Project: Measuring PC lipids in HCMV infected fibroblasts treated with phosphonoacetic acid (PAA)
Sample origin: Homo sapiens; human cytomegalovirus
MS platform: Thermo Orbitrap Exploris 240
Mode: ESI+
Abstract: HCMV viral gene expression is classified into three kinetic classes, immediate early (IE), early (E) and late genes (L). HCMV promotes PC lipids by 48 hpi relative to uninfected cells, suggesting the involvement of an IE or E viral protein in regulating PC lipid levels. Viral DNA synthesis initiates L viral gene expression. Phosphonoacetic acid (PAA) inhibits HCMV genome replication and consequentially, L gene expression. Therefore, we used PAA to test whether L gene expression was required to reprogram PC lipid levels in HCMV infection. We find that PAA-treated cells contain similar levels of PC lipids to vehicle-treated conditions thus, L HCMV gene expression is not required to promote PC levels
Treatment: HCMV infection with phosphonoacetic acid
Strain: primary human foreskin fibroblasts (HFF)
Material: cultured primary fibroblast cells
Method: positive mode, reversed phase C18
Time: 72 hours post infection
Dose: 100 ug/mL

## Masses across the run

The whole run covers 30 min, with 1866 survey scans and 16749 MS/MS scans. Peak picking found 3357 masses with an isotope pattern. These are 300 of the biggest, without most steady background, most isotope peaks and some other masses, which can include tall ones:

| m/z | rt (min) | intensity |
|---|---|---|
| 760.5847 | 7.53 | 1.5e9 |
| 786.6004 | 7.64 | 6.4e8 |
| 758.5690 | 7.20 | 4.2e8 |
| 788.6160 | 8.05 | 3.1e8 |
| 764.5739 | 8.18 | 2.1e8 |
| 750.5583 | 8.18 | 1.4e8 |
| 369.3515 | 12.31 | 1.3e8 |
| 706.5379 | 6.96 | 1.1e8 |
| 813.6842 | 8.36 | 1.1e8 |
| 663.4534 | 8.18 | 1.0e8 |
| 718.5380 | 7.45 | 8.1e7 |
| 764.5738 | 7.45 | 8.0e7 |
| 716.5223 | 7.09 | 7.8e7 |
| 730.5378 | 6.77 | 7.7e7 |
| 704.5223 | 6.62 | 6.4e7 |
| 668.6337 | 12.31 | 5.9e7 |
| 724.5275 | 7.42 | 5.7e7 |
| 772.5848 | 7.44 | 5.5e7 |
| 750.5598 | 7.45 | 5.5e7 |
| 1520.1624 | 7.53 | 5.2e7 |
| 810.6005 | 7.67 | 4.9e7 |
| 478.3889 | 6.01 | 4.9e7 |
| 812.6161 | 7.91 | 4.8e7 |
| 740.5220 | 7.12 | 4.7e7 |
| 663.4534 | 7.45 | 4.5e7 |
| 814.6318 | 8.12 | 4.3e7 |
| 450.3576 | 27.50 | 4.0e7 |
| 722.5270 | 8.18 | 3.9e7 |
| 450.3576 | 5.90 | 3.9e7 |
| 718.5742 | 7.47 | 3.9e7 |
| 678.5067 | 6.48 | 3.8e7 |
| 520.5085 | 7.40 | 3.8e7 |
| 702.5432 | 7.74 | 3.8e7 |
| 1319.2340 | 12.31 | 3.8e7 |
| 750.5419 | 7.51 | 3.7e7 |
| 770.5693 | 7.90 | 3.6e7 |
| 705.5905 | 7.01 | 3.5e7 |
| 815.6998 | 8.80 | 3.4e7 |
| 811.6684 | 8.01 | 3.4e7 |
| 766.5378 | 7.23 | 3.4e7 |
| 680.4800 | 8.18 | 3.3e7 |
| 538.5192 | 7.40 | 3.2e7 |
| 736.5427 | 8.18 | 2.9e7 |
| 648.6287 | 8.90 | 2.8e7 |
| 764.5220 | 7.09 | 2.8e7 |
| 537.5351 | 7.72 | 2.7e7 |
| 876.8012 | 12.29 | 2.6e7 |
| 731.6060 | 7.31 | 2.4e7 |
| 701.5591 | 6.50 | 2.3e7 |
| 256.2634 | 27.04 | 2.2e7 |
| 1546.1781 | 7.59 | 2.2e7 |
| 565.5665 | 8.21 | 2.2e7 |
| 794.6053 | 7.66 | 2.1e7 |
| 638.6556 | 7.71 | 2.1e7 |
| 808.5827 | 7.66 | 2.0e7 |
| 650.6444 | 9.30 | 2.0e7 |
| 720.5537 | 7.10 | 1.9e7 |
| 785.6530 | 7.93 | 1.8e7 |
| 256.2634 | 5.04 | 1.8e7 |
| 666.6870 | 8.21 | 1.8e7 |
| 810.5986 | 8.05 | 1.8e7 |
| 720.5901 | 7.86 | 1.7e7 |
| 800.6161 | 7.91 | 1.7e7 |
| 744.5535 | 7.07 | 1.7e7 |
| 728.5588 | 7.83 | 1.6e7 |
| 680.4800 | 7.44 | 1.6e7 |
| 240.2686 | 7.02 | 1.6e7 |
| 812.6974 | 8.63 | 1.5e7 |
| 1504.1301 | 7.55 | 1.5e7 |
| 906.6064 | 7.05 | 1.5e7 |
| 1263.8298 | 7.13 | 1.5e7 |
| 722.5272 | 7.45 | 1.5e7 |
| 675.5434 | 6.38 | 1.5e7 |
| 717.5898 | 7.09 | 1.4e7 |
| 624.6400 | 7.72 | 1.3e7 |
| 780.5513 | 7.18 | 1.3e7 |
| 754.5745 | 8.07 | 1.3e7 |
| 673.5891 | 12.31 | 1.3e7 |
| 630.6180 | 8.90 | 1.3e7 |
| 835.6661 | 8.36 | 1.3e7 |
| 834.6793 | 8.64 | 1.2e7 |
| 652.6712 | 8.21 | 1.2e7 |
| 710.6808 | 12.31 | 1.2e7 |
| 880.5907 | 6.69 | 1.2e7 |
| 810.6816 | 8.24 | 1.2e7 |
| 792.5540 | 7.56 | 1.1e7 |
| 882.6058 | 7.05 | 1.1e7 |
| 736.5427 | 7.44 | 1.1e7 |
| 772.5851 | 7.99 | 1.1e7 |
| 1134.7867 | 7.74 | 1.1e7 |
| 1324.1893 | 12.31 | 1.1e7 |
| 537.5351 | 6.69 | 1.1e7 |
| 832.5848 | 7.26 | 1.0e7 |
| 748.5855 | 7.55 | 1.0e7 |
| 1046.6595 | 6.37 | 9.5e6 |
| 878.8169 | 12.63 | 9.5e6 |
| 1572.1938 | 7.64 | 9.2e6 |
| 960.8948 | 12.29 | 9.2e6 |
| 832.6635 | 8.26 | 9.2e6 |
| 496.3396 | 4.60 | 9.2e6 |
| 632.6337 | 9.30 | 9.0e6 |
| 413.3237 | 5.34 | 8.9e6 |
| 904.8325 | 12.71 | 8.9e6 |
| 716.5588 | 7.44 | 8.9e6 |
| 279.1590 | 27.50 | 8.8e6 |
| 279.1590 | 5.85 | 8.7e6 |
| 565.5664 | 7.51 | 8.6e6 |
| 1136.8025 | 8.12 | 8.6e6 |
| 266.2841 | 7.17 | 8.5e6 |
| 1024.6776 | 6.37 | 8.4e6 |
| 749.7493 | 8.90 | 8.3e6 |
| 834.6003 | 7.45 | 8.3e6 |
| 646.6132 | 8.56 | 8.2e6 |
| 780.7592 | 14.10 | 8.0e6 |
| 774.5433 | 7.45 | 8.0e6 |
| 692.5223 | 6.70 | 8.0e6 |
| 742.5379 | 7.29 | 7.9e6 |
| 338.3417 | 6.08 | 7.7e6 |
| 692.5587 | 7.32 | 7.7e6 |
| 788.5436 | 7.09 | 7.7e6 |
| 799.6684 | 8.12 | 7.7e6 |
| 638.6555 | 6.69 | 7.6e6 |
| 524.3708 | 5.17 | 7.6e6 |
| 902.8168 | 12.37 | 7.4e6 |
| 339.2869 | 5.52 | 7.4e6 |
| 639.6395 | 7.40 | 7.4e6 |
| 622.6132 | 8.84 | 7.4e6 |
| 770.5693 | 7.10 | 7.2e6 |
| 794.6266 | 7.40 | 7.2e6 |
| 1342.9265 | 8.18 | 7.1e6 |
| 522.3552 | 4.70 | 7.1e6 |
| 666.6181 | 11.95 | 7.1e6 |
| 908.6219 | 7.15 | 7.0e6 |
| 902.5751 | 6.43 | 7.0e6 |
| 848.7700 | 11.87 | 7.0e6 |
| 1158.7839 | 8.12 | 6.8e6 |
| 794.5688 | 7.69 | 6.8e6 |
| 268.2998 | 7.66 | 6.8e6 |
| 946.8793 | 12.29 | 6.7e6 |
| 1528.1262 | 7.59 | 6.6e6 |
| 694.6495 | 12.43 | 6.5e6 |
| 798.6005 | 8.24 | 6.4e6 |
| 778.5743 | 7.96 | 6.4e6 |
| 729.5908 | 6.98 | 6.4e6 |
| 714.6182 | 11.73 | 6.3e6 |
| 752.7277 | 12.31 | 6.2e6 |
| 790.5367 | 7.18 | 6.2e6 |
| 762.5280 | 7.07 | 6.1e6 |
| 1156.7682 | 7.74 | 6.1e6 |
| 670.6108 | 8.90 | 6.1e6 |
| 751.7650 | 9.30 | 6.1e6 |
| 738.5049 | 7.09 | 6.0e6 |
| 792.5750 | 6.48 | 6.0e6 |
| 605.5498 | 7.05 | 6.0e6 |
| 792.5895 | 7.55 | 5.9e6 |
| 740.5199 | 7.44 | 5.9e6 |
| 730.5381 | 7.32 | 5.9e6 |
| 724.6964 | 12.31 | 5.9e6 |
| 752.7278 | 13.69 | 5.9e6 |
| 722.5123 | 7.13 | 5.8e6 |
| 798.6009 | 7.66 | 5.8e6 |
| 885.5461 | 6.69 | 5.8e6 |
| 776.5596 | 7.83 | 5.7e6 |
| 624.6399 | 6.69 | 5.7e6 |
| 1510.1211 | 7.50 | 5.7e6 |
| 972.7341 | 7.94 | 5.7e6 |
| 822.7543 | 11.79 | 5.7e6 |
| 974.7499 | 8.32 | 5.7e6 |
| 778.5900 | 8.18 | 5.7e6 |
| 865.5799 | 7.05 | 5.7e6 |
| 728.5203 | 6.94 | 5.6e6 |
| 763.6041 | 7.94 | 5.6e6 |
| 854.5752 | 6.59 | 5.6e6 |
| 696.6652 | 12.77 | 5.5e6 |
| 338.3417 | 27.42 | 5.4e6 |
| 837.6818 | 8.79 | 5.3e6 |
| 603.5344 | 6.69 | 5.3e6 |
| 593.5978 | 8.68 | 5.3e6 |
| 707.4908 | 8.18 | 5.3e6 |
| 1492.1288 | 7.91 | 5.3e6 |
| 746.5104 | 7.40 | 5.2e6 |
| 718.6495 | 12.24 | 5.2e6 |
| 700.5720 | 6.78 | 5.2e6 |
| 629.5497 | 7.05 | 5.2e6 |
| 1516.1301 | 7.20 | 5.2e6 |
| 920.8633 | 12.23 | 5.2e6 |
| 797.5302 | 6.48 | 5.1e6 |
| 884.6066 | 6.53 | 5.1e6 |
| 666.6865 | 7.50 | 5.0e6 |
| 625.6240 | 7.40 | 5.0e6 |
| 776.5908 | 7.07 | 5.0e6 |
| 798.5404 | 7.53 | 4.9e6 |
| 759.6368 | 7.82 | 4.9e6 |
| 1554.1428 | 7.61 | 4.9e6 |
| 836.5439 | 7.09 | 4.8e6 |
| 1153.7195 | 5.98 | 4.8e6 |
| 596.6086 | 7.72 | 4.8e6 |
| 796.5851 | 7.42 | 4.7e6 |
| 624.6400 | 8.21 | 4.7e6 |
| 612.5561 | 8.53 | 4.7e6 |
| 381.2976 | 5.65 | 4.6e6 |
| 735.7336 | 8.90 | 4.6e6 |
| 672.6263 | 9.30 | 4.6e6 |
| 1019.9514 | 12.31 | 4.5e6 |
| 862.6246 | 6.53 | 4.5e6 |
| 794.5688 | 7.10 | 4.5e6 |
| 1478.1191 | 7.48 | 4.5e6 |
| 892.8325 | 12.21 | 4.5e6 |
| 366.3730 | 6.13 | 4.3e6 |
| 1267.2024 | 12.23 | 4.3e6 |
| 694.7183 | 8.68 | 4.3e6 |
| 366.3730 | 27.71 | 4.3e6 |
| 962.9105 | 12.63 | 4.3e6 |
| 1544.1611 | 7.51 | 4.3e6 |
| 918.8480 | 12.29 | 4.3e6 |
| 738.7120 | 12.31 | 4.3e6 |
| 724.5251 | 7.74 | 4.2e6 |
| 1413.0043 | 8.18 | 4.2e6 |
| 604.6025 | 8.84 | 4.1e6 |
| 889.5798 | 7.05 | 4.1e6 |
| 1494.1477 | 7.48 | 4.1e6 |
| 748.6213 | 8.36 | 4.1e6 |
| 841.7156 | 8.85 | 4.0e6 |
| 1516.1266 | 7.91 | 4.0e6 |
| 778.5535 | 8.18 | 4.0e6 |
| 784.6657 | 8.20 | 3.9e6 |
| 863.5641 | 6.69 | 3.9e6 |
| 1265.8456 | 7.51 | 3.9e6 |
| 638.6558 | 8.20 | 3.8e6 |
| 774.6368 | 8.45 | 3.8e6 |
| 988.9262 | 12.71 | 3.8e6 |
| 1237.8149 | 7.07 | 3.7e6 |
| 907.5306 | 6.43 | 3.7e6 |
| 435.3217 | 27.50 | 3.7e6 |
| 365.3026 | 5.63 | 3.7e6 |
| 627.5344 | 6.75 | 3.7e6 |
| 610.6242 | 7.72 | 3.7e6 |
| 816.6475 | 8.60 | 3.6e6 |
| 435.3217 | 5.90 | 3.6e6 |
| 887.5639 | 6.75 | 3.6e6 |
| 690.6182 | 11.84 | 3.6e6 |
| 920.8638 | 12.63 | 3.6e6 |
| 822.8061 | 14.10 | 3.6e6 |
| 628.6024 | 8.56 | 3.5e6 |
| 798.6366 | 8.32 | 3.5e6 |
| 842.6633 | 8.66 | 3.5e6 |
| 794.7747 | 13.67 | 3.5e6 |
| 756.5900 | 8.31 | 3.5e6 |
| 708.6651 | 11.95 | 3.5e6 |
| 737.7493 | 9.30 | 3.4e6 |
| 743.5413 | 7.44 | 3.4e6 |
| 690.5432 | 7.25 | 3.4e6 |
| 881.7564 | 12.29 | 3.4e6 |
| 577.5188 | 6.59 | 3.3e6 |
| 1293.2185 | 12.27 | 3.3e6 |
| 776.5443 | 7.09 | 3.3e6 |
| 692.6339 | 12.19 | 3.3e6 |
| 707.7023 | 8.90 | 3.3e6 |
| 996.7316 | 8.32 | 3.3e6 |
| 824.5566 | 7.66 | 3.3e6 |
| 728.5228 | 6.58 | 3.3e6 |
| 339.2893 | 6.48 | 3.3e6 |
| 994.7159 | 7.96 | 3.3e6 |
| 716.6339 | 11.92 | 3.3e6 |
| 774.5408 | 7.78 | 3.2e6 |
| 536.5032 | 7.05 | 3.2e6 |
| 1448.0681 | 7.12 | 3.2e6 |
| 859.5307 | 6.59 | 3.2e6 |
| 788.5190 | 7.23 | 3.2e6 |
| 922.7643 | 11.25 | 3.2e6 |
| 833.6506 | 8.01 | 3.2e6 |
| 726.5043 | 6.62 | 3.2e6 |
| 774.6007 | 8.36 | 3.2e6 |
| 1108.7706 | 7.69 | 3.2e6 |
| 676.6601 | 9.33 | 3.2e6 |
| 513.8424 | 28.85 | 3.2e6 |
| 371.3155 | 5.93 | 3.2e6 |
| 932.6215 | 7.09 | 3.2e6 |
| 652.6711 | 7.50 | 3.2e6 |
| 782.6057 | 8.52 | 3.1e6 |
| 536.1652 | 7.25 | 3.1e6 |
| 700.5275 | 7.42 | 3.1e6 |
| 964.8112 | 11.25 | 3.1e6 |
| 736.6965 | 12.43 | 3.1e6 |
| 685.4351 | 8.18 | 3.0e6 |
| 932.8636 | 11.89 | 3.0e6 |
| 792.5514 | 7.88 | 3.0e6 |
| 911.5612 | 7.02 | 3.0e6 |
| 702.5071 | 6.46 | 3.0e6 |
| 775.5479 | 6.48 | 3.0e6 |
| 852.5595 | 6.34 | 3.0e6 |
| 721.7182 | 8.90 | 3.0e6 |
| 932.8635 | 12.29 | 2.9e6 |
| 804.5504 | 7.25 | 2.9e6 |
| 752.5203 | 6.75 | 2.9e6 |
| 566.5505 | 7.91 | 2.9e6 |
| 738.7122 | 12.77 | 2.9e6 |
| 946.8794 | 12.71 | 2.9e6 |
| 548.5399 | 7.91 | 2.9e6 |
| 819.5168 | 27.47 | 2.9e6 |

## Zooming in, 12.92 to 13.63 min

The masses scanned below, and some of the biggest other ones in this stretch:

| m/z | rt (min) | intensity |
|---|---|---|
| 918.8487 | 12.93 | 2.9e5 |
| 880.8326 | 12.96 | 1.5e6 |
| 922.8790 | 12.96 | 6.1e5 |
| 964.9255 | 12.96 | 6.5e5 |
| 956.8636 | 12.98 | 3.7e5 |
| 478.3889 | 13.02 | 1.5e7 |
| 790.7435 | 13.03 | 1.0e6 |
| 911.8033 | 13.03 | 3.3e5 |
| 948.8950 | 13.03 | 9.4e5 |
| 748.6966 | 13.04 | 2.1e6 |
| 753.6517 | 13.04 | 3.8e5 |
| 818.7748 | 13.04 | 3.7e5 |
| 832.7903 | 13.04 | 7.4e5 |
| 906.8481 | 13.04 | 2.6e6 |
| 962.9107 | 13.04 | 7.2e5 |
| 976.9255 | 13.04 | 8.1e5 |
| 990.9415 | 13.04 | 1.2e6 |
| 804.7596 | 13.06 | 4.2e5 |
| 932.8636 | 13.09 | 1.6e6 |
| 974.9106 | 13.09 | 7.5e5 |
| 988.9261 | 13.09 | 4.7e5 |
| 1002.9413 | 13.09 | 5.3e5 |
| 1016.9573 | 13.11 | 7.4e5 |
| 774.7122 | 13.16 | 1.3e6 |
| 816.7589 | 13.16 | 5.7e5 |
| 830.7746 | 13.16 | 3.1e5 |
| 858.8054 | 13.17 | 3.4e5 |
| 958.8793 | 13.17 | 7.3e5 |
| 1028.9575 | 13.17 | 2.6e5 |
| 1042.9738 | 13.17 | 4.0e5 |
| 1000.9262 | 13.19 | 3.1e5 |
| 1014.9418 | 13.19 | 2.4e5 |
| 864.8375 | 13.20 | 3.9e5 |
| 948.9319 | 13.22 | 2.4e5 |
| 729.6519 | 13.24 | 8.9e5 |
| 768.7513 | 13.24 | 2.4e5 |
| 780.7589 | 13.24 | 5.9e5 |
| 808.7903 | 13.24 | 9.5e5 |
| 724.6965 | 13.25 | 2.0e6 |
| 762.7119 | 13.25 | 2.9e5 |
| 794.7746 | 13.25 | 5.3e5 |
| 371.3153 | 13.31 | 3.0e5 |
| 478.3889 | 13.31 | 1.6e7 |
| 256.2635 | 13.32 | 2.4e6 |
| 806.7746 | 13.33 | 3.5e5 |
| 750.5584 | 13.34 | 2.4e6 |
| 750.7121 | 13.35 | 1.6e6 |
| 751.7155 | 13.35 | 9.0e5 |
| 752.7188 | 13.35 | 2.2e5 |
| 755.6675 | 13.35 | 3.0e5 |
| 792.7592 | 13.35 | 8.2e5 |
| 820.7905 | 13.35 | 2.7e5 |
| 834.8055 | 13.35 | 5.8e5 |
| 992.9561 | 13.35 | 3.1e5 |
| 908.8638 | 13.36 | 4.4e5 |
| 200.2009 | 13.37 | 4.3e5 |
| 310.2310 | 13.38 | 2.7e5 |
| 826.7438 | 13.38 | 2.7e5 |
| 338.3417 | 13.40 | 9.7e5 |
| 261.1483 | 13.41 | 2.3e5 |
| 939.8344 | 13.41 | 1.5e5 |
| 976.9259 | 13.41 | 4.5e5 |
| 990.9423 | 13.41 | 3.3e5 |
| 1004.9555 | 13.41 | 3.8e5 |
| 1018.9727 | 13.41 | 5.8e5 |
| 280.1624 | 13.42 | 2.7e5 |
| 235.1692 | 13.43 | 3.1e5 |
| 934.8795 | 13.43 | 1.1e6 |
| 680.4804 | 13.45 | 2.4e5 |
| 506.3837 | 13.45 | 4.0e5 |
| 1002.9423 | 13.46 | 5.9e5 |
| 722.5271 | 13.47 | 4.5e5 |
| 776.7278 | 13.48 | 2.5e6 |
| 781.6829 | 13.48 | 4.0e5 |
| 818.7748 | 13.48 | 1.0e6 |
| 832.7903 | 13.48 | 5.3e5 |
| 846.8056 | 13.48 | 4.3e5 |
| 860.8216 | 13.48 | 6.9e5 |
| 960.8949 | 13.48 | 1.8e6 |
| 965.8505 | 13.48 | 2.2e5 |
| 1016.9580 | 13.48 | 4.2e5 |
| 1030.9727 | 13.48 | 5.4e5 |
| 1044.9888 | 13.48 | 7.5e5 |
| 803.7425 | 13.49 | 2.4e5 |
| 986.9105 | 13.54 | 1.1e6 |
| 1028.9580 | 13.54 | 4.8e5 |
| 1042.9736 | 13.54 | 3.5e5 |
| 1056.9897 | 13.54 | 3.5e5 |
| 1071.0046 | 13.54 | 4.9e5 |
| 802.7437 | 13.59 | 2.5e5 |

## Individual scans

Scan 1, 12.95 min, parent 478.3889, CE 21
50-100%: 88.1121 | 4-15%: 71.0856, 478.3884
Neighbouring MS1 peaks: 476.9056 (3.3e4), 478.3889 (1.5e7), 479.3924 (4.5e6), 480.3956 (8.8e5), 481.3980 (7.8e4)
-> Ion formula C29H52NO4+; adduct and structure open. (p = 0.90). Likely class: Steroids and steroid derivatives.
Peak assignments:
- m/z 71.0856 C5H11+
- m/z 88.1121 C5H14N+
- m/z 478.3884 C29H52NO4+ precursor

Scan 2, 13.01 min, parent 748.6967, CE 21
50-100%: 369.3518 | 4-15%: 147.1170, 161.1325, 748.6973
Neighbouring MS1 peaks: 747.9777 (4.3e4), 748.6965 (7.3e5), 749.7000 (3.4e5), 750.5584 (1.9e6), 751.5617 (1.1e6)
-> CE 24:3, C51H86O2, [M+NH4]+; cholesteryl ester by its class-specific fragments.
Peak assignments:
- m/z 147.1170 C11H15+
- m/z 161.1325 C12H17+
- m/z 369.3518 C27H45+
- m/z 748.6973 C51H90NO2+ precursor

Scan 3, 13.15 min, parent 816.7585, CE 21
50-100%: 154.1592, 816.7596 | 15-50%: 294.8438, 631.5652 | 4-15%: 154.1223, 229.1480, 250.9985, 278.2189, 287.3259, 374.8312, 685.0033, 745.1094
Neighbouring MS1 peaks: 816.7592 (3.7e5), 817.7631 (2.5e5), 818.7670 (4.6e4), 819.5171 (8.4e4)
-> Unassigned.

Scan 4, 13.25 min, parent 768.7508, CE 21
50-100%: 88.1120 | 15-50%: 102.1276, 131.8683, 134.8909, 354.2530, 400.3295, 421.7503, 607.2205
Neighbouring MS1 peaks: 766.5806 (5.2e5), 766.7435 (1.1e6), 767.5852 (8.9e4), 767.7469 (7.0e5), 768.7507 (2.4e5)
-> Ion formula probably C52H96NO2+. What was isolated is the M+2 isotope of that ion.

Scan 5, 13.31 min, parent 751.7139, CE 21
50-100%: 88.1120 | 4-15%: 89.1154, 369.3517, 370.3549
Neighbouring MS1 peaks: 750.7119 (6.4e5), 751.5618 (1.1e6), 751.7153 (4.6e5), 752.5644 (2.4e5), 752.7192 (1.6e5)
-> Ion formula probably C51H92NO2+. (p = 0.86) Likely class: Steroids and steroid derivatives. What was isolated is the M+1 isotope of that ion. The spectrum may be mixed.

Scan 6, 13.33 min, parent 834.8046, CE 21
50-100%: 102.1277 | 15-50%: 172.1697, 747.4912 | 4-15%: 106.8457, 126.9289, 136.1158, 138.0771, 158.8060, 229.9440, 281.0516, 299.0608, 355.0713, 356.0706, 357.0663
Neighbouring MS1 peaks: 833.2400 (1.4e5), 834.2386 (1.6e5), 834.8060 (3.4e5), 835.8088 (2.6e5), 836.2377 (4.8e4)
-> Unknown.

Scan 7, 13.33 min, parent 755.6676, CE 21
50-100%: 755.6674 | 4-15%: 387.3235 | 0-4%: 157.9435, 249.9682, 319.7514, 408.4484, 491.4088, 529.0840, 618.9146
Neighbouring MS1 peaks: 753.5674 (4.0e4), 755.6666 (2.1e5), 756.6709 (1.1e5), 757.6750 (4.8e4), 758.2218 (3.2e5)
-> Ion formula probably C51H88NaO2+. Another ion of the same compound would help confirm this.

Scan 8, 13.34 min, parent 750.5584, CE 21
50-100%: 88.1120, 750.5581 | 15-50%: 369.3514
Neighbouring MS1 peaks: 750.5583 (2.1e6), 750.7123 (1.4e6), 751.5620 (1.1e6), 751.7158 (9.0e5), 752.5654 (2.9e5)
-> Unassigned.

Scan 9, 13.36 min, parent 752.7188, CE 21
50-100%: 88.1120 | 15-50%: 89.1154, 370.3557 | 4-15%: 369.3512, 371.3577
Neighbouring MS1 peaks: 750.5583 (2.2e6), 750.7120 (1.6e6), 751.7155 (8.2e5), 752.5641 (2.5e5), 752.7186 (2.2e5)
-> Ion formula probably C51H92NO2+. What was isolated is the M+2 isotope of that ion. (p = 0.73) The spectrum may be mixed.

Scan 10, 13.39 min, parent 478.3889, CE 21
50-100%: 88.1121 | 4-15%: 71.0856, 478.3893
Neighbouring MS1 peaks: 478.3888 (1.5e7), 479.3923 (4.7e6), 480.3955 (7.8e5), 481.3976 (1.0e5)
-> Ion formula probably C29H52NO4+. (p = 0.86). Likely class: Steroids and steroid derivatives.
Peak assignments:
- m/z 71.0856 C5H11+
- m/z 88.1121 C5H14N+
- m/z 478.3893 C29H52NO4+ precursor

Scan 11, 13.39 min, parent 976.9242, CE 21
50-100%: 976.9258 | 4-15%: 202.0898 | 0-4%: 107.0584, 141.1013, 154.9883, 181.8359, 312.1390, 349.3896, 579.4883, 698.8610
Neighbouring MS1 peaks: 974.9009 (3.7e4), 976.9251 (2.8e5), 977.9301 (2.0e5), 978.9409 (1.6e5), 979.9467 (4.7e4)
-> Ion formula probably C62H122NO6+. This scan alone may not settle the call.

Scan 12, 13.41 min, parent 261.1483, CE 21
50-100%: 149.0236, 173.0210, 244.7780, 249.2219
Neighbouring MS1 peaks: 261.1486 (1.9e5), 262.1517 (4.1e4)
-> Ion formula probably C16H21O3+.

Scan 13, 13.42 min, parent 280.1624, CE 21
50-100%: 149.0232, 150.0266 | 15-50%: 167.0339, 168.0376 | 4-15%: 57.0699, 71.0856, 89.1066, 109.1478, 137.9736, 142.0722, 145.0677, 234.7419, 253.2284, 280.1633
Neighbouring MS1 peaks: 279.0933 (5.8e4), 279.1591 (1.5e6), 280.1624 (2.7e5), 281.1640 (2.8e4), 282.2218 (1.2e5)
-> Ion formula C16H23O4+; adduct and structure open. What was isolated is the M+1 isotope of that ion.

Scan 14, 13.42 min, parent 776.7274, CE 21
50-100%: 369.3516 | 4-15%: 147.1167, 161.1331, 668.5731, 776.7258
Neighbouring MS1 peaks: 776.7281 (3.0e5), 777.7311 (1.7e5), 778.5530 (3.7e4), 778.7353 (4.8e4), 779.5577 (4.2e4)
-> A weak lead: CE 26:3, C53H90O2, [M+NH4]+. (p = 0.71).
Peak assignments:
- m/z 147.1167 C11H15+
- m/z 161.1331 C12H17+
- m/z 369.3516 C27H45+
- m/z 776.7258 C53H94NO2+ precursor

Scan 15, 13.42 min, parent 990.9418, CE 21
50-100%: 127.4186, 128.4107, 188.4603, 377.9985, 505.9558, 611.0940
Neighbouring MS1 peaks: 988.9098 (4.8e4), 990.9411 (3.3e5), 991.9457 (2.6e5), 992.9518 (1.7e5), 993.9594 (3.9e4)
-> Ion formula probably C63H124NO6+. This scan alone may not settle the call. Much of the strong signal is not assigned to this ion.

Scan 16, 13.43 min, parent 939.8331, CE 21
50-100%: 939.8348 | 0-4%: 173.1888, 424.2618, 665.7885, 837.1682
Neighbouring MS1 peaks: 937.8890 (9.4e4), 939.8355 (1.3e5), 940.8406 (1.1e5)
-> Ion formula probably C59H112NaO6+. Another ion of the same compound would help confirm this.

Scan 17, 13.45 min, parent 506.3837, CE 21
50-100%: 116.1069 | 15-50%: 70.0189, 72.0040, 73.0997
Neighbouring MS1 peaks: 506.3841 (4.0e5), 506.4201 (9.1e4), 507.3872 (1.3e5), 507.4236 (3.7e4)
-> Ion formula probably C30H52NO5+. This scan alone may not settle the call.

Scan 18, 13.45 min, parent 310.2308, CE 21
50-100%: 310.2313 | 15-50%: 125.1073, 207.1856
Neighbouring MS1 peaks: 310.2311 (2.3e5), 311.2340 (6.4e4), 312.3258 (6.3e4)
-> Tentatively N,N'-dicyclohexylthiomorpholine-4-carboximidamide, C1CCC(N=C(NC2CCCCC2)N2CCSCC2)CC1 (C17H31N3S, [M+H]+). This scan alone may not settle the call. (p = 0.52).
Peak assignments:
- m/z 125.1073 C7H13N2+
- m/z 207.1856 C13H23N2+
- m/z 310.2313 C17H32N3S+ precursor
Structure candidates for C17H31N3S [M+H]+, most likely first:
- N,N'-dicyclohexylthiomorpholine-4-carboximidamide, C1CCC(N=C(NC2CCCCC2)N2CCSCC2)CC1 0.52
- not listed 0.48

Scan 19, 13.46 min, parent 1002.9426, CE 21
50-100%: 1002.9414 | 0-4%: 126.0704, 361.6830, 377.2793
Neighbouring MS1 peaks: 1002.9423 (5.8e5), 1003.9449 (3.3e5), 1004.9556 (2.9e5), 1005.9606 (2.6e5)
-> Ion formula probably C64H124NO6+. This scan alone may not settle the call.

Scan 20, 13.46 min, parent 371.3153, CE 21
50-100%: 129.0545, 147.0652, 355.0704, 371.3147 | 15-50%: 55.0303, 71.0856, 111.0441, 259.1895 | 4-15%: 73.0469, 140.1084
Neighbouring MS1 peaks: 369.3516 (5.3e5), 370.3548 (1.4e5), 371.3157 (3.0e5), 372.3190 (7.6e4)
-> Likely Di(2-ethylhexyl) adipate, CCCCC(CC)COC(=O)CCCCC(=O)OCC(CC)CCCC (C22H42O4, [M+H]+). (p = 0.89). Likely class: Fatty Acyls.
Peak assignments:
- m/z 71.0856 C5H11+
- m/z 111.0441 C6H7O2+
- m/z 129.0545 C6H9O3+
- m/z 147.0652 C6H11O4+
- m/z 259.1895 C14H27O4+ from *OC(=O)CCCCC(=O)OCC(CC)CCCC
- m/z 371.3147 C22H43O4+ precursor
Structure candidates for C22H42O4 [M+H]+, most likely first:
- Di(2-ethylhexyl) adipate, CCCCC(CC)COC(=O)CCCCC(=O)OCC(CC)CCCC 0.89
- Dioctyl adipate, CCCCCCCCOC(=O)CCCCC(=O)OCCCCCCCC 0.03
- not listed 0.08

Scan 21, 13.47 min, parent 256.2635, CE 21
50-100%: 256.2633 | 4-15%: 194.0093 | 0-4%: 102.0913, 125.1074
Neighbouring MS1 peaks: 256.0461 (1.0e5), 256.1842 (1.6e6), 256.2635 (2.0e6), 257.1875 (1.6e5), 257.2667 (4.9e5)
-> Ion formula C16H34NO+; adduct and structure open. May be an in-source fragment.

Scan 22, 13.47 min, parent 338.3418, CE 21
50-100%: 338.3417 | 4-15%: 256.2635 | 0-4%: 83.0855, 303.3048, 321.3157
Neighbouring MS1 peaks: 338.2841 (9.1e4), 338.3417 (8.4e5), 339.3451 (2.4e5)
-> Likely formula C22H43NO ([M+H]+, ion C22H44NO+). (p = 0.75).
Peak assignments:
- m/z 83.0855 C6H11+
- m/z 256.2635 C16H34NO+ loss of C6H10
- m/z 303.3048 C22H39+ loss of H2O + NH3
- m/z 321.3157 C22H41O+ loss of NH3
- m/z 338.3417 C22H44NO+ precursor
Structure candidates for C22H43NO [M+H]+, most likely first:
- N-cyclohexylhexadecanamide, CCCCCCCCCCCCCCCC(=O)NC1CCCCC1 0.11
- not listed 0.89

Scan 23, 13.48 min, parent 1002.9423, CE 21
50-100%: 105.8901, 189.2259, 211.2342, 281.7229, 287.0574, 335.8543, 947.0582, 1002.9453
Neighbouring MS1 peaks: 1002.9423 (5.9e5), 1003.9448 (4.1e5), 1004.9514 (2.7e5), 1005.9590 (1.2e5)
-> Ion formula probably C64H124NO6+. This scan alone may not settle the call. Much of the strong signal is not assigned to this ion.

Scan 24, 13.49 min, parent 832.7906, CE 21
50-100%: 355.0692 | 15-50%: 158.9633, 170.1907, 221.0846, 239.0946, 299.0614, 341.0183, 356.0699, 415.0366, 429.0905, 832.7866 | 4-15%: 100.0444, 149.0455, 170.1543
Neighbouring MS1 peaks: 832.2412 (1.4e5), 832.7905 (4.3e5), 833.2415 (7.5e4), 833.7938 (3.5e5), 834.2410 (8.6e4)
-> Reads as siloxane background ion. (p = 0.95)

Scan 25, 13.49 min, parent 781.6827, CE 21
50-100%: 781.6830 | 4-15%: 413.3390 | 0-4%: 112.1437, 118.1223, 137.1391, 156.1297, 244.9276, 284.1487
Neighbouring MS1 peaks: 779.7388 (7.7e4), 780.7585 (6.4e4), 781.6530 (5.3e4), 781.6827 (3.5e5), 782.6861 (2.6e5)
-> Elutes with scan 14, and together they fit one molecule, C53H90O2, as [M+NH4]+ there and [M+Na]+ here. A weak lead: CE 26:3, C53H90O2, [M+Na]+. Another ion of the same compound would help confirm this. (p = 0.66).
Peak assignments:
- m/z 413.3390 C26H46NaO2+
- m/z 781.6830 C53H90NaO2+ precursor

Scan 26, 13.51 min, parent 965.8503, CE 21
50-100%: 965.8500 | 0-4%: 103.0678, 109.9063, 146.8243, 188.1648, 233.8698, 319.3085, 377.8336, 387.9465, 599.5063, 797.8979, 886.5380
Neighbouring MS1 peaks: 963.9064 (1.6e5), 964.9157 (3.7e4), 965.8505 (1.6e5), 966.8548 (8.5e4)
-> Ion formula probably C61H114NaO6+. Another ion of the same compound would help confirm this.

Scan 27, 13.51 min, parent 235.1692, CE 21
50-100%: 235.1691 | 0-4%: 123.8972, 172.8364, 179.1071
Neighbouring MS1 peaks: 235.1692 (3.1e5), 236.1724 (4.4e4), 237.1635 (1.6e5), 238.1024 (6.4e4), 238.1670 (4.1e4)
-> Ion formula probably C15H23O2+.

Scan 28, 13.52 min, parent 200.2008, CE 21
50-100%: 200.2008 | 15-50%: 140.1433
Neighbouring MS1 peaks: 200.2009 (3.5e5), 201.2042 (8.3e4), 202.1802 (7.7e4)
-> Likely formula C12H25NO ([M+H]+, ion C12H26NO+). (p = 0.88).
Peak assignments:
- m/z 140.1433 C9H18N+ loss of C3H8O
- m/z 200.2008 C12H26NO+ precursor

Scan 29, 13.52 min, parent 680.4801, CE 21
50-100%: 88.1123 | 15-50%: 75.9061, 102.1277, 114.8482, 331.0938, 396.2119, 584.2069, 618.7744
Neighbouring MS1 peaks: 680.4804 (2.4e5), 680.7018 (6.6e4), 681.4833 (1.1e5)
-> Ion formula C42H67NO4P+; adduct and structure open. Another ion of the same compound would help confirm this.

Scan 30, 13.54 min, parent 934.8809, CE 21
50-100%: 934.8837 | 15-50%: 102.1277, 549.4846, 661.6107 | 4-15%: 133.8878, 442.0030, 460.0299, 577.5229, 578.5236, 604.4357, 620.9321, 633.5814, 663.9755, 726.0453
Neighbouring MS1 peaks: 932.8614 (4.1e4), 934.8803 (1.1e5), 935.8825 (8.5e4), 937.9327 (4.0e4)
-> Ion formula probably C59H116NO6+.

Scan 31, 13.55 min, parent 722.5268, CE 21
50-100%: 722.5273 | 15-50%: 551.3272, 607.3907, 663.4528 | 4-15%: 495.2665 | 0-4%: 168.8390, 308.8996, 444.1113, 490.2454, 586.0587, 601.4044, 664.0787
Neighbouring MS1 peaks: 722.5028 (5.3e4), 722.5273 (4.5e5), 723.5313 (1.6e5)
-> Precursor loses C3H9N to 663.4528. Tentative formulas, best first: C45H73NO4P+ 0.30.

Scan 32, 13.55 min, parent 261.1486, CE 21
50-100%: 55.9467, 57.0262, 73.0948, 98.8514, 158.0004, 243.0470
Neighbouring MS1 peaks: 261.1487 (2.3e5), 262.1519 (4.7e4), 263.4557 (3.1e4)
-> Ion formula probably C16H21O3+. This scan alone may not settle the call.

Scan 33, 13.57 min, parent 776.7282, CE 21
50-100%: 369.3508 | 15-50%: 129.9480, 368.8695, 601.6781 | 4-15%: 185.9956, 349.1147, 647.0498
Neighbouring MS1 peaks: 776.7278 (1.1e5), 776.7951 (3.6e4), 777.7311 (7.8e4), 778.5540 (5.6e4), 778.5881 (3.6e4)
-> Ion formula probably C53H94NO2+. (p = 0.63).
Peak assignments:
- m/z 369.3508 C27H45+
Structure candidates for C53H90O2 [M+NH4]+, most likely first:
- CCCCCC=CCC=CCC=CCCCCCCCCCCC(=O)OC1CCC2(C)C(=CCC3C2CCC2(C)C(C(C)CCC(CC)C(C)C)CCC32)C1 0.12
- not listed 0.88

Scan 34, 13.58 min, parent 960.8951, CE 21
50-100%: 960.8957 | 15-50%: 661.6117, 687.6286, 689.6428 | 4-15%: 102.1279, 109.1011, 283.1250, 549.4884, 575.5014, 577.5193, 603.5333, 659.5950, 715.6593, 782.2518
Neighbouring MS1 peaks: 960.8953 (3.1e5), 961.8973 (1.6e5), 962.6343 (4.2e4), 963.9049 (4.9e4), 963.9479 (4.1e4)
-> Ion formula C61H118NO6+; adduct and structure open. (p = 1.00). Likely class: Glycerolipids.
Peak assignments:
- m/z 109.1011 C8H13+
- m/z 549.4884 C35H65O4+
- m/z 577.5193 C37H69O4+
- m/z 603.5333 C39H71O4+
- m/z 661.6117 C43H81O4+
- m/z 687.6286 C45H83O4+
- m/z 689.6428 C45H85O4+
- m/z 715.6593 C47H87O4+
- m/z 960.8957 C61H118NO6+ precursor

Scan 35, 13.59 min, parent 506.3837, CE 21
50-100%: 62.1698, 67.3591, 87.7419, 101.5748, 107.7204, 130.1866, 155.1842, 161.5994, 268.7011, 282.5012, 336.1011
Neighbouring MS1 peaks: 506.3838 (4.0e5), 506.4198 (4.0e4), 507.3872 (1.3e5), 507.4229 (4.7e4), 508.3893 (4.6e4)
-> Ion formula probably C30H52NO5+. Much of the strong signal is not assigned to this ion.

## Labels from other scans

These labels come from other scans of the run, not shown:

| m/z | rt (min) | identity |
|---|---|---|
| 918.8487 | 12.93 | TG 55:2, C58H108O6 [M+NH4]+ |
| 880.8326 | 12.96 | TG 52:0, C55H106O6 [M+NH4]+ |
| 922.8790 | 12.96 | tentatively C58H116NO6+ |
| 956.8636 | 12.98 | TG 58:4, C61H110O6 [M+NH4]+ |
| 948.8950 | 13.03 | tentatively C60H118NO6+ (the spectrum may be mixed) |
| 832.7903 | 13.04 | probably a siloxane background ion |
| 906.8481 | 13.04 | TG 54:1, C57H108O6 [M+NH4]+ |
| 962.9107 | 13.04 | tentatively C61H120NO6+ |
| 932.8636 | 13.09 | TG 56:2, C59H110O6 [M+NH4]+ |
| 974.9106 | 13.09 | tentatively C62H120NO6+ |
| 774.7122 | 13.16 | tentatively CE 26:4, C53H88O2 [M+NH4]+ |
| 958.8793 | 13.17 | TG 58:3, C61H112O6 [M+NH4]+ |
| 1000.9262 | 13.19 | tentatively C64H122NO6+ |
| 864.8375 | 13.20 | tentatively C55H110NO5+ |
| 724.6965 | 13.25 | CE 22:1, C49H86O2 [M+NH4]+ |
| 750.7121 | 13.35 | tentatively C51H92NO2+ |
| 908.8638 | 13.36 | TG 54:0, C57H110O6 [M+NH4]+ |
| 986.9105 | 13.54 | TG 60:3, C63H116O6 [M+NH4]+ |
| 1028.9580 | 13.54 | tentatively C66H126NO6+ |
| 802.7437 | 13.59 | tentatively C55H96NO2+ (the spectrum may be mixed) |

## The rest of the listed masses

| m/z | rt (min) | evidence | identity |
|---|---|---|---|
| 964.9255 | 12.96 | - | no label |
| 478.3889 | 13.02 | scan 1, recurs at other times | C29H52NO4+ (perhaps background, or a peak's tail) |
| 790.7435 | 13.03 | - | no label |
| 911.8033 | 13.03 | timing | probably [M+Na]+ of the molecule that gives 906.8481 (TG 54:1) |
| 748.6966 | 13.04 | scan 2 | CE 24:3, C51H86O2 [M+NH4]+ |
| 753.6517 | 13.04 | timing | probably [M+Na]+ of the molecule that gives 748.6966 (CE 24:3) |
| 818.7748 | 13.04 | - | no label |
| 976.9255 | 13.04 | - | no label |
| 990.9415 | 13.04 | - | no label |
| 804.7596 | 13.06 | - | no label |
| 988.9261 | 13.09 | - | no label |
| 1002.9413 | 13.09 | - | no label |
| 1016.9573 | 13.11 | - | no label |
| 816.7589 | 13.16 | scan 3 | no label |
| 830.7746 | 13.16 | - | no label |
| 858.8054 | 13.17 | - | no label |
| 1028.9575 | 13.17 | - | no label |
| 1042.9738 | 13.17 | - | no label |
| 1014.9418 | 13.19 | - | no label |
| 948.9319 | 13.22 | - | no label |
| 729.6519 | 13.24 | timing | probably [M+Na]+ of the molecule that gives 724.6965 (CE 22:1) |
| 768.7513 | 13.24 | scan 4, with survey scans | probably an isotope peak of 766.7435 |
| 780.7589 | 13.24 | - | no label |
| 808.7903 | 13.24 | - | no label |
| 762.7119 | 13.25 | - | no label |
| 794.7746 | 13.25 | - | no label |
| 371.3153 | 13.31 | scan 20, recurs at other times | likely Di(2-ethylhexyl) adipate, C22H42O4 [M+H]+, usually a lab contaminant (perhaps background, or a peak's tail) |
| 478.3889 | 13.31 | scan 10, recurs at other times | tentatively C29H52NO4+ (perhaps background, or a peak's tail) |
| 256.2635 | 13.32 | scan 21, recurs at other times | probably C16H34NO+ (perhaps background, or a peak's tail) |
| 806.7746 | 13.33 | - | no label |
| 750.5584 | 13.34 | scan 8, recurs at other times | no label (perhaps background, or a peak's tail) |
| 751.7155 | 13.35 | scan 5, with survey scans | probably an isotope peak of 750.7121 |
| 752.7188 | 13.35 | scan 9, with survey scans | probably an isotope peak of 750.7121 |
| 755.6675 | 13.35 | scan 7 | tentatively C51H88NaO2+ |
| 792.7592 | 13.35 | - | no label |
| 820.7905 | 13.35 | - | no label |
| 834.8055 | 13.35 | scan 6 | no label |
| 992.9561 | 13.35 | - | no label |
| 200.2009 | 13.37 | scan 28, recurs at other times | probably C12H25NO [M+H]+ (perhaps background, or a peak's tail) |
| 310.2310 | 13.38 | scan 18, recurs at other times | tentatively N,N'-dicyclohexylthiomorpholine-4-carboximidamide, C17H31N3S [M+H]+ (perhaps background, or a peak's tail) |
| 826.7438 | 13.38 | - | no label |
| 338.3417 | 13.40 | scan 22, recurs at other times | probably C22H43NO [M+H]+ (perhaps background, or a peak's tail) |
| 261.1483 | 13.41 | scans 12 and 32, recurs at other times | tentatively C16H21O3+ (perhaps background, or a peak's tail) |
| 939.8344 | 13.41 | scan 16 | tentatively C59H112NaO6+ |
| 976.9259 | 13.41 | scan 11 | tentatively C62H122NO6+ |
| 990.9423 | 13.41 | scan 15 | tentatively C63H124NO6+ (the spectrum may be mixed) |
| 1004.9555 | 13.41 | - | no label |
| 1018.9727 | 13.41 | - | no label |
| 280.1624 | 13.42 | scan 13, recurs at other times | perhaps an isotope peak of C16H23O4+ (perhaps background, or a peak's tail) |
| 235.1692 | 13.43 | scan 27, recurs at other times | tentatively C15H23O2+ (perhaps background, or a peak's tail) |
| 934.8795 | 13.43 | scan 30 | tentatively C59H116NO6+ |
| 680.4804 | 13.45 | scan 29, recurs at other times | probably C42H67NO4P+ (perhaps background, or a peak's tail) |
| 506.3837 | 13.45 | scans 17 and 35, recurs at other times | tentatively C30H52NO5+ (perhaps background, or a peak's tail) |
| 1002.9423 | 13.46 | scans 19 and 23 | tentatively C64H124NO6+ |
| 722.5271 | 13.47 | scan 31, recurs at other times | no label (perhaps background, or a peak's tail) |
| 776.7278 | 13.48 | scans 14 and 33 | tentatively CE 26:3, C53H90O2 [M+NH4]+ |
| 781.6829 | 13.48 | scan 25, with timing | probably [M+Na]+ of the molecule that gives 776.7278 (tentatively CE 26:3) |
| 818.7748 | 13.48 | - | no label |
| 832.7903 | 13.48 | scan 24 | probably a siloxane background ion |
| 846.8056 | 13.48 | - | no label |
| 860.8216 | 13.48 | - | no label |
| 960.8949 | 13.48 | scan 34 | C61H118NO6+ |
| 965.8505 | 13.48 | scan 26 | tentatively C61H114NaO6+ |
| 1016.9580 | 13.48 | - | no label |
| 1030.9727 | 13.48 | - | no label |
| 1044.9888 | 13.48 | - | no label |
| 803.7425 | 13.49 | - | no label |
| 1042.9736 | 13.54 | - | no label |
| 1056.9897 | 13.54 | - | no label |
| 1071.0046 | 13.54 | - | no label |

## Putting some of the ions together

- At 13.04 min, 2 masses probably come from one molecule, CE 24:3 (C51H86O2): 748.6966 [M+NH4]+ and 753.6517 [M+Na]+.
- At 13.04 min, 2 masses probably come from one molecule, TG 54:1 (C57H108O6): 906.8481 [M+NH4]+ and 911.8033 [M+Na]+.
- At 13.25 min, 2 masses probably come from one molecule, CE 22:1 (C49H86O2): 724.6965 [M+NH4]+ and 729.6519 [M+Na]+.
- At 13.48 min, 2 masses probably come from one molecule, tentatively CE 26:3 (C53H90O2): 776.7278 [M+NH4]+ and 781.6829 [M+Na]+.